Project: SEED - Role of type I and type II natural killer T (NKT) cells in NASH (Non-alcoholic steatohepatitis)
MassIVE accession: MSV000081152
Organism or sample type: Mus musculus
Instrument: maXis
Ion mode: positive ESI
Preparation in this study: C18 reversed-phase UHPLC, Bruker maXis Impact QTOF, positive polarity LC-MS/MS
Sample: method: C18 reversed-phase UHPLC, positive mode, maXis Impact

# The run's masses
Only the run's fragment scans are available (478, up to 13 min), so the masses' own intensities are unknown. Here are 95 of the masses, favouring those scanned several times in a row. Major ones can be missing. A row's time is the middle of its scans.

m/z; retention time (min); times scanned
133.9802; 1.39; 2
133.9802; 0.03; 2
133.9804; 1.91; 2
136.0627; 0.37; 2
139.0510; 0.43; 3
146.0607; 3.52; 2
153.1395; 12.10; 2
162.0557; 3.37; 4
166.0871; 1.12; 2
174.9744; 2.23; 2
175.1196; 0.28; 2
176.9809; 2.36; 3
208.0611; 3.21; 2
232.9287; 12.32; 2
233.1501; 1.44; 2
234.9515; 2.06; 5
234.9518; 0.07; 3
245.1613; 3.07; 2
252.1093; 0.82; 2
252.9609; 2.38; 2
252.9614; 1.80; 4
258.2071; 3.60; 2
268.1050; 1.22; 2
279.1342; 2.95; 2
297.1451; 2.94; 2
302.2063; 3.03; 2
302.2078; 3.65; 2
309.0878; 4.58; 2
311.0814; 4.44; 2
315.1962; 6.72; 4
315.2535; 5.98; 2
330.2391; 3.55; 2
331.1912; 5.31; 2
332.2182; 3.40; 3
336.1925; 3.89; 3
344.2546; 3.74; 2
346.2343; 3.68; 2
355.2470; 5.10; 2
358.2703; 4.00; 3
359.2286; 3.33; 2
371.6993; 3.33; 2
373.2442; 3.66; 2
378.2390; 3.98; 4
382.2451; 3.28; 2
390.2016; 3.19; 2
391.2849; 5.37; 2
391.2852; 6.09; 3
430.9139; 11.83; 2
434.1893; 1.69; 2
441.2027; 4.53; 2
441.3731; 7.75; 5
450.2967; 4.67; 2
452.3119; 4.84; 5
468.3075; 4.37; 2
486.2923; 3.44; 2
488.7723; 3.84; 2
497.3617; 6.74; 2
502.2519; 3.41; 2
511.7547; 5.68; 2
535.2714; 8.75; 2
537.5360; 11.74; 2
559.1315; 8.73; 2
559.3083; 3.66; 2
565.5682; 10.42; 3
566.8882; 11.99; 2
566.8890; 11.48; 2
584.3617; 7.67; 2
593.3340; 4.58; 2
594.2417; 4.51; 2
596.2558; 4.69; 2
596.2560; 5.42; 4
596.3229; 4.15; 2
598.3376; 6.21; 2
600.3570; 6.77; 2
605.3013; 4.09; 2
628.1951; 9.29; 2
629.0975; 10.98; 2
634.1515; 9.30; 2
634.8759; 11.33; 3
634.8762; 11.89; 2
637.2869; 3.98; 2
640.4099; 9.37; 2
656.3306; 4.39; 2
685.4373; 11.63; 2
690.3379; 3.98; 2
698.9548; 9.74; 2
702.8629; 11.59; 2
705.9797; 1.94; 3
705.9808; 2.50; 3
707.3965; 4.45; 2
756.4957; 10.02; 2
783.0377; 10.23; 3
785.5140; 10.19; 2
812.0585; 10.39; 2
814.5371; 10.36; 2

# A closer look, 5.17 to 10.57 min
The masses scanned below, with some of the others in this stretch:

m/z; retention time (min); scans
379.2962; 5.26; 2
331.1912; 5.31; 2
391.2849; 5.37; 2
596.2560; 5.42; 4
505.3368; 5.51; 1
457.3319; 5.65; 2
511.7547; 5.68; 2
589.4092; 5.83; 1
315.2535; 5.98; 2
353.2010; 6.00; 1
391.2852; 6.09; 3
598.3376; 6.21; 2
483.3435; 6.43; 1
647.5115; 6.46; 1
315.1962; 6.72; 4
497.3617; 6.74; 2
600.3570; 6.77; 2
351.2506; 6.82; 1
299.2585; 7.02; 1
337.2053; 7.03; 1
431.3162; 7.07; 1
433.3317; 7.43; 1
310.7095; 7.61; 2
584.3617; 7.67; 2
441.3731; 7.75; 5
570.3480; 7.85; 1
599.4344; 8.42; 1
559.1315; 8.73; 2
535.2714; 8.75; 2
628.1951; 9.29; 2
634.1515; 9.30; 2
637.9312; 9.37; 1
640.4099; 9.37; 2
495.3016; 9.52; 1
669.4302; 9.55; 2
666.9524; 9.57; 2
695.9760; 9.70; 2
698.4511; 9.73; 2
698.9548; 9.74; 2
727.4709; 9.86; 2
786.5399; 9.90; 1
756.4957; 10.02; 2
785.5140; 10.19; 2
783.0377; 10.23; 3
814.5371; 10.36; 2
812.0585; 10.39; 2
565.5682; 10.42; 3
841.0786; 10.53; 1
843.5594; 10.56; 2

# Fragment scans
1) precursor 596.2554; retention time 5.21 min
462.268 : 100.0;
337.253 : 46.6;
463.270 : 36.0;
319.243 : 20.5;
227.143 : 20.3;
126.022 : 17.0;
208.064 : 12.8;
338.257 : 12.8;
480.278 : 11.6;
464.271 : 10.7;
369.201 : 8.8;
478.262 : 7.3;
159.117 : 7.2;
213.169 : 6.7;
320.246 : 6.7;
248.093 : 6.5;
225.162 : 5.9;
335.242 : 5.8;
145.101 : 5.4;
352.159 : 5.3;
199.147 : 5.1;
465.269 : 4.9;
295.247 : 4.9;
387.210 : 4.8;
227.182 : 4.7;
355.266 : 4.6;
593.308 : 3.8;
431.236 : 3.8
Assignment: [M+H]+ of C26H45NO10S2; a weak lead is 3-Sulfocholyltaurine, CC(CCC(=O)NCCS(=O)(=O)O)C1CCC2C3C(O)CC4CC(OS(=O)(=O)O)CCC4(C)C3CC(O)C12C or something close to it.
Annotated peaks:
- 355.266 C24H35O2+
- 352.159 C18H26NO4S+
- 337.253 C24H33O+
- 335.242 C21H35OS+
- 319.243 C24H31+
- 295.247 C19H35S+
- 248.093 C13H14NO4+
- 227.182 C17H23+
- 213.169 C13H25S+
- 208.064 C7H14NO4S+
- 159.117 C12H15+
- 145.101 C11H13+
- 126.022 C2H8NO3S+
Ranked candidates for C26H45NO10S2 [M+H]+:
- 3-Sulfocholyltaurine, CC(CCC(=O)NCCS(=O)(=O)O)C1CCC2C3C(O)CC4CC(OS(=O)(=O)O)CCC4(C)C3CC(O)C12C, p=40%
- CC(CCC(=O)NCCS(=O)(=O)O)C1CCC2C3C(OS(=O)(=O)O)CC4CC(O)CCC4(C)C3CC(O)C12C, p=13%
- CC(CCC(=O)NCCS(=O)(=O)O)C1CCC2C3C(OS(=O)(=O)O)C(O)C4CC(O)CCC4(C)C3CCC12C, p=6%
- not listed, p=41%

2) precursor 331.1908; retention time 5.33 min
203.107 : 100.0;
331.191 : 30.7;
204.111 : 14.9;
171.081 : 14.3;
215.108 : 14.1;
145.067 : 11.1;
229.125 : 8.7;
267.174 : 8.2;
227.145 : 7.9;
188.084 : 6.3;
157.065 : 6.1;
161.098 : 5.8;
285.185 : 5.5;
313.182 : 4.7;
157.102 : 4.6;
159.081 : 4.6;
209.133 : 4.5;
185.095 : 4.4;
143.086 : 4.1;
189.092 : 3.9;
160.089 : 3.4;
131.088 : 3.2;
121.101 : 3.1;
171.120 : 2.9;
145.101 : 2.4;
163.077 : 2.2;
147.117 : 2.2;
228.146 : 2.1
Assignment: Tentatively 15-Hydroxy-7-oxodehydroabietic acid, CC(C)(O)c1ccc2c(c1)C(=O)CC1C(C)(C(=O)O)CCCC21C (C20H26O4, [M+H]+). Likely class: Prenol lipids. A better scan would help confirm this.
Annotated peaks:
- 331.191 precursor
- 313.182 C20H25O3+ (H2O lost)
- 229.125 C15H17O2+ (C5H10O2 lost)
- 227.145 C16H19O+ (C4H8O3 lost)
- 215.108 C14H15O2+ (C6H12O2 lost)
- 209.133 C16H17+ (C4H10O4 lost)
- 203.107 C13H15O2+ (C7H12O2 lost)
- 171.081 C12H11O+ (C8H16O3 lost)
- 161.098 C11H13O+ (C9H14O3 lost)
- 159.081 C11H11O+ (C9H16O3 lost)
- 157.102 C12H13+ (C8H14O4 lost)
- 157.065 C11H9O+ (C9H18O3 lost)
- 143.086 C11H11+ (C9H16O4 lost)
Ranked candidates for C20H26O4 [M+H]+:
- 15-Hydroxy-7-oxodehydroabietic acid, CC(C)(O)c1ccc2c(c1)C(=O)CC1C(C)(C(=O)O)CCCC21C, p=56%
- not listed, p=44%

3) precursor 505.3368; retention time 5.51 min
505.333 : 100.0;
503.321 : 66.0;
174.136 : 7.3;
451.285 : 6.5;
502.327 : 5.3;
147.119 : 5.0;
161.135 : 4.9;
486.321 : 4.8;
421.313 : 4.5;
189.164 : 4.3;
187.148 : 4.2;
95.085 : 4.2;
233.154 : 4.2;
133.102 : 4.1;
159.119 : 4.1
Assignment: Low-mass fragments fit 159.119 C12H15+, 133.102 C10H13+.

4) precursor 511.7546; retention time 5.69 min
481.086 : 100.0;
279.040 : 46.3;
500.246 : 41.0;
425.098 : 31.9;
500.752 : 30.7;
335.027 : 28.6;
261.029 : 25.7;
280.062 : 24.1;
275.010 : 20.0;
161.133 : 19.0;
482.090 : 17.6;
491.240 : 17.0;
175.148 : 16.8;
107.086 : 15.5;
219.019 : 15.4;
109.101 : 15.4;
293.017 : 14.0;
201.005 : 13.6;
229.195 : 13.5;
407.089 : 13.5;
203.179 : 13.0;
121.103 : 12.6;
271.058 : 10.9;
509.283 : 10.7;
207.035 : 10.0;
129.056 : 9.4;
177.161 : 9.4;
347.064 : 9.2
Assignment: Low-mass fragments fit 161.133 C12H17+, 129.056 C6H9O3+, 109.101 C8H13+, 107.086 C8H11+.

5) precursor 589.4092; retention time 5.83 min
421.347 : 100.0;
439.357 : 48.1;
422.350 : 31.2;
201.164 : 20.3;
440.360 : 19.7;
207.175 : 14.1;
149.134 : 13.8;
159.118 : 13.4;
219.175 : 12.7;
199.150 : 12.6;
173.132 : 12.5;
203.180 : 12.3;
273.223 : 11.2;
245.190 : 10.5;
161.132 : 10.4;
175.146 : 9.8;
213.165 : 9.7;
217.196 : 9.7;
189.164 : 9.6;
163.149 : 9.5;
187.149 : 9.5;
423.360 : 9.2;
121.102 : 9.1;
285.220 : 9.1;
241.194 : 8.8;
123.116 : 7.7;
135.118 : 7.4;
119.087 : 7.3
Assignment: C35H57O7+; most likely C35H56O7 as [M+H]+. No structure assigned.
Annotated peaks:
- 421.347 C30H45O+ (C5H12O6 lost)
- 273.223 C19H29O+
- 245.190 C17H25O+
- 219.175 C15H23O+
- 217.196 C16H25+
- 213.165 C16H21+
- 207.175 C14H23O+
- 203.180 C15H23+
- 201.164 C15H21+
- 199.150 C15H19+
- 187.149 C14H19+
- 163.149 C12H19+
- 159.118 C12H15+
- 149.134 C11H17+
- 135.118 C10H15+
- 121.102 C9H13+
- 119.087 C9H11+

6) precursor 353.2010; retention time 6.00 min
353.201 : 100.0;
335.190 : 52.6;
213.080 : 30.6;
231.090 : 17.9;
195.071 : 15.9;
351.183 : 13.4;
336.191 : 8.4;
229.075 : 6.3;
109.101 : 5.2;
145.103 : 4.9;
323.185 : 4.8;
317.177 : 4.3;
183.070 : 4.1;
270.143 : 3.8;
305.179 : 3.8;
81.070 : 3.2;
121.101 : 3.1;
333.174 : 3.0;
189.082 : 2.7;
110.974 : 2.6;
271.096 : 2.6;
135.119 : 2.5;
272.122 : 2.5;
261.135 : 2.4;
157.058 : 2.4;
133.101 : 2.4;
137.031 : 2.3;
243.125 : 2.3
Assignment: Low-mass fragments fit 121.101 C9H13+, 81.070 C6H9+.

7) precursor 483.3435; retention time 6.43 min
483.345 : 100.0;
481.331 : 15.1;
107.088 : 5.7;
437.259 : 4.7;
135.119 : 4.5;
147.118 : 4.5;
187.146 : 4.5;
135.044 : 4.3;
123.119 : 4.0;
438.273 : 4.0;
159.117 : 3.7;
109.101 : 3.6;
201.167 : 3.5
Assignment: Low-mass fragments fit 159.117 C12H15+, 147.118 C11H15+, 109.101 C8H13+.

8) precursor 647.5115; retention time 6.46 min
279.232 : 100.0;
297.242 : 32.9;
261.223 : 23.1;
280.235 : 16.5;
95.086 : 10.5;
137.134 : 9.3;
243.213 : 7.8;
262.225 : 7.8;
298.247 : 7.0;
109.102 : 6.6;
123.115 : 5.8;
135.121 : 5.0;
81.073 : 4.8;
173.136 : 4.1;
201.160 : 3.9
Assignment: Ion formula probably C36H71O9+.
Annotated peaks:
- 279.232 C18H31O2+
- 261.223 C18H29O+
- 243.213 C18H27+
- 137.134 C10H17+
- 109.102 C8H13+
- 95.086 C7H11+

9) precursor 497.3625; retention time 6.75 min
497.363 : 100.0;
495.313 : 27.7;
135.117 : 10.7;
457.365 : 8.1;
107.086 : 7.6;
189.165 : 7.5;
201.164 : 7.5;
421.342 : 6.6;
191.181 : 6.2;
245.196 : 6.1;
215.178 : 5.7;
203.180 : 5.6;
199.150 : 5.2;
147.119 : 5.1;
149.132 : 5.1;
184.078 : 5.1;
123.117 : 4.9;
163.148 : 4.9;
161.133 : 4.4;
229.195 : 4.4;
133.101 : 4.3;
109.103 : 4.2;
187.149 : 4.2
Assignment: Low-mass fragments fit 163.148 C12H19+, 161.133 C12H17+, 147.119 C11H15+, 135.117 C10H15+, 133.101 C10H13+, 123.117 C9H15+, 109.103 C8H13+, 107.086 C8H11+.

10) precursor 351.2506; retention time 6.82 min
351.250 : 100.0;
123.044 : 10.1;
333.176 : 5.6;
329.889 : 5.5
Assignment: Composition C19H36NaO4+; not identified further. This ion alone may not settle the call.

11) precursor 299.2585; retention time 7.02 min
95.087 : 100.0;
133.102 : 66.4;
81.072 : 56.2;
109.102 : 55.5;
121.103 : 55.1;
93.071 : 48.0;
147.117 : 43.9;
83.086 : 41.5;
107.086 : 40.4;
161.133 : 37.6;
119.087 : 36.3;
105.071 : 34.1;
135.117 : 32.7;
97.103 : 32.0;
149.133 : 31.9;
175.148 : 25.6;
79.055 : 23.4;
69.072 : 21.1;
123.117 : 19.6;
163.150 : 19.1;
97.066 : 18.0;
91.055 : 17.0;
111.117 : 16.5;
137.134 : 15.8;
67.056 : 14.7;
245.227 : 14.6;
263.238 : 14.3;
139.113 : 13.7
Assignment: Composition C18H35O3+; not identified further.
Annotated peaks:
- 263.238 C18H31O+ (2 H2O lost)
- 245.227 C18H29+ (3 H2O lost)
- 163.150 C12H19+
- 161.133 C12H17+
- 149.133 C11H17+
- 147.117 C11H15+
- 139.113 C9H15O+ (C9H20O2 lost)
- 137.134 C10H17+ (C8H18O3 lost)
- 135.117 C10H15+
- 133.102 C10H13+
- 123.117 C9H15+ (C9H20O3 lost)
- 121.103 C9H13+
- 119.087 C9H11+
- 111.117 C8H15+ (C10H20O3 lost)
- 109.102 C8H13+ (C10H22O3 lost)
- 107.086 C8H11+
- 105.071 C8H9+
- 97.103 C7H13+
- 97.066 C6H9O+
- 93.071 C7H9+
- 91.055 C7H7+
- 83.086 C6H11+
- 79.055 C6H7+

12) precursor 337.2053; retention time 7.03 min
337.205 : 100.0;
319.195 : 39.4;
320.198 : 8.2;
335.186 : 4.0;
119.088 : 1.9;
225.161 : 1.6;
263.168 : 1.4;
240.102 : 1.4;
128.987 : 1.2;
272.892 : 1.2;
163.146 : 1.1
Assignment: Losses from the precursor: H2O to 319.195. Ranked ion formulas (unconfirmed): C16H33O5S+, score 0.11.

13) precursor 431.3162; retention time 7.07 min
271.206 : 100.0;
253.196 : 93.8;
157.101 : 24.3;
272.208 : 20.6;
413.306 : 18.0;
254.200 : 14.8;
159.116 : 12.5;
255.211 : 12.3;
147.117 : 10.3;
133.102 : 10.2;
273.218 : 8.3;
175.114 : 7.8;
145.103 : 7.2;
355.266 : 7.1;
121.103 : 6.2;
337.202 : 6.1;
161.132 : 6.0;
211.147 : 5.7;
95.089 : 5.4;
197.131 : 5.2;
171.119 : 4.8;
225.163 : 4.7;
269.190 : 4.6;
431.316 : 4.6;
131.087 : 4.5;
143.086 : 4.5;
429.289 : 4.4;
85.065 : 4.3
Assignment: Losses from the precursor: H2O to 413.306. Low-mass fragments fit 157.101 C12H13+, 147.117 C11H15+, 133.102 C10H13+. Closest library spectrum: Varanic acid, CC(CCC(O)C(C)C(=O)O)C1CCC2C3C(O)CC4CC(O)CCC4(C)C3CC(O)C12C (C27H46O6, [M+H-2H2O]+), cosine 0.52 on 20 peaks; too weak to name it.

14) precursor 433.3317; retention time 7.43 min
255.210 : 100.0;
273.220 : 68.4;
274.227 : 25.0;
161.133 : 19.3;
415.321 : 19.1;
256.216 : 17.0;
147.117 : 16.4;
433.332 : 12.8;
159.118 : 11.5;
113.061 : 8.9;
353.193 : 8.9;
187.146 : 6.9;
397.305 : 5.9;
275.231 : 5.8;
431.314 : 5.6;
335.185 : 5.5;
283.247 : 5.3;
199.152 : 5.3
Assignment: Ion formula probably C27H45O4+. This spectrum alone may not be enough to confirm it.

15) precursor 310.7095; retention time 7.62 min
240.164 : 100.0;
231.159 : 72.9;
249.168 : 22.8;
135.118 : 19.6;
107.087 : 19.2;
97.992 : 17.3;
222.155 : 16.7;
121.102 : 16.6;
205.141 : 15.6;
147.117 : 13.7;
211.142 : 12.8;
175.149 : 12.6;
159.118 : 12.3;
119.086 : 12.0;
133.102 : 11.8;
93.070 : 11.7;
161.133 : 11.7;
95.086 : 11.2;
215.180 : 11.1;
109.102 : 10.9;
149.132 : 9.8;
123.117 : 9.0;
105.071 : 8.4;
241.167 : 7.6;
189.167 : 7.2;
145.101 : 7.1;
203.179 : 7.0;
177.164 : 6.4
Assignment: Low-mass fragments fit 109.102 C8H13+, 107.087 C8H11+, 105.071 C8H9+, 95.086 C7H11+, 93.070 C7H9+.

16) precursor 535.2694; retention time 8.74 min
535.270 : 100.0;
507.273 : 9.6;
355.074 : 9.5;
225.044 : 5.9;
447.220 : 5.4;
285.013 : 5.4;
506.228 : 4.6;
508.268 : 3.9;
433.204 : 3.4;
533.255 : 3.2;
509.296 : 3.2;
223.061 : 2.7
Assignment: Likely siloxane background ion. A better scan would help confirm this.

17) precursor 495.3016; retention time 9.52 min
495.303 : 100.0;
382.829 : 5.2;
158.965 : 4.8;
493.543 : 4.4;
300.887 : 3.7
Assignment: Composition C29H45NaO3P+; not identified further. This ion alone may not settle the call.

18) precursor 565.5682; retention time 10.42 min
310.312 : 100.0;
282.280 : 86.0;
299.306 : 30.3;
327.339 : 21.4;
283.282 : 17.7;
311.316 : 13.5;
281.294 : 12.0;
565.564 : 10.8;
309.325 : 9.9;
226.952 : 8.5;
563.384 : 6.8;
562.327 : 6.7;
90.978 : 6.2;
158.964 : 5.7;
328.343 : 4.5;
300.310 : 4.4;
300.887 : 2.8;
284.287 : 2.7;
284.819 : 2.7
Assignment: Ion formula probably C36H73N2O2+. This spectrum alone may not be enough to confirm it.
Annotated peaks:
- 565.564 precursor
- 327.339 C20H43N2O+
- 310.312 C20H40NO+
- 299.306 C18H39N2O+
- 282.280 C18H36NO+
Ranked candidates for C36H72N2O2 [M+H]+:
- N-[2-(hexadecanoylamino)ethyl]octadecanamide, CCCCCCCCCCCCCCCCCC(=O)NCCNC(=O)CCCCCCCCCCCCCCC, p=11%
- CCCCCCCCCCCCCCCC(=O)NCCN(CC)C(=O)CCCCCCCCCCCCCCC (in silico), p=5%
- not listed, p=84%

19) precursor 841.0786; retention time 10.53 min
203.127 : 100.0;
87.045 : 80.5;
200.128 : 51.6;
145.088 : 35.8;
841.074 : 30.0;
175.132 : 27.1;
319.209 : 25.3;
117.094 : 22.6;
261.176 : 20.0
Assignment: Low-mass fragments fit 145.088 C7H13O3+, 87.045 C4H7O2+.

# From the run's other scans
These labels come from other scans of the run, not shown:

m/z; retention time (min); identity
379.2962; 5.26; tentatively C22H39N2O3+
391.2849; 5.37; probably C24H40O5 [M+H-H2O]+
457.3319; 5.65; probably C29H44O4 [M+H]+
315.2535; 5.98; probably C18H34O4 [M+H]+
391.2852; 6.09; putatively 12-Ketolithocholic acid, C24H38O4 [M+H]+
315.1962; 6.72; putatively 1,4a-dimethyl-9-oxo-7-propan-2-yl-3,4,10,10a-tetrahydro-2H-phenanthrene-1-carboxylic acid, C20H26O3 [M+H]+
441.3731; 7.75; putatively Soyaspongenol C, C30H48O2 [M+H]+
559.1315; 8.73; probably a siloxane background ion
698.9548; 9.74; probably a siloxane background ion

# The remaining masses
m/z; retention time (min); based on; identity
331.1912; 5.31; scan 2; tentatively 15-Hydroxy-7-oxodehydroabietic acid, C20H26O4 [M+H]+
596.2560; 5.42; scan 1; tentatively 3-Sulfocholyltaurine or an isomer, C26H45NO10S2 [M+H]+
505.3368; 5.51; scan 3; unlabelled
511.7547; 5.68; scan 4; unlabelled
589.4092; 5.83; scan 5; probably C35H56O7 [M+H]+
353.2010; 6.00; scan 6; unlabelled
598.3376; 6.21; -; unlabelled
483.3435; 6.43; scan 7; unlabelled
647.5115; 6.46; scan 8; tentatively C36H71O9+
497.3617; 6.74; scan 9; unlabelled
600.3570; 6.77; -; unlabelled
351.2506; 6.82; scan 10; probably C19H36NaO4+
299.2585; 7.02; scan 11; C18H35O3+
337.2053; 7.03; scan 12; unlabelled
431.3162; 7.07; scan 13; unlabelled
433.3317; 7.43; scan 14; tentatively C27H45O4+
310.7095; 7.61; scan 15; unlabelled
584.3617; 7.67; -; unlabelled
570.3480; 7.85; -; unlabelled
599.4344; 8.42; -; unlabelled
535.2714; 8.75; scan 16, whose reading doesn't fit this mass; unlabelled
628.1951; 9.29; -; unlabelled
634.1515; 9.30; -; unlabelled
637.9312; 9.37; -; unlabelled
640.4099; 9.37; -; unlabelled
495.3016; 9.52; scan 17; probably C29H45NaO3P+
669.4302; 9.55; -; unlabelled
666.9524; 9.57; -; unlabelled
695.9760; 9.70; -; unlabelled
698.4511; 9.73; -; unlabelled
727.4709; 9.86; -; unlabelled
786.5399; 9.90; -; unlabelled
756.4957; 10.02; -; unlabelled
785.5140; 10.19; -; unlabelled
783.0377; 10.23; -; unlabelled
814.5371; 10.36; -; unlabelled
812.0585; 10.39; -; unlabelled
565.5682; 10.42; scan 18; tentatively C36H73N2O2+
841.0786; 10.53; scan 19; unlabelled
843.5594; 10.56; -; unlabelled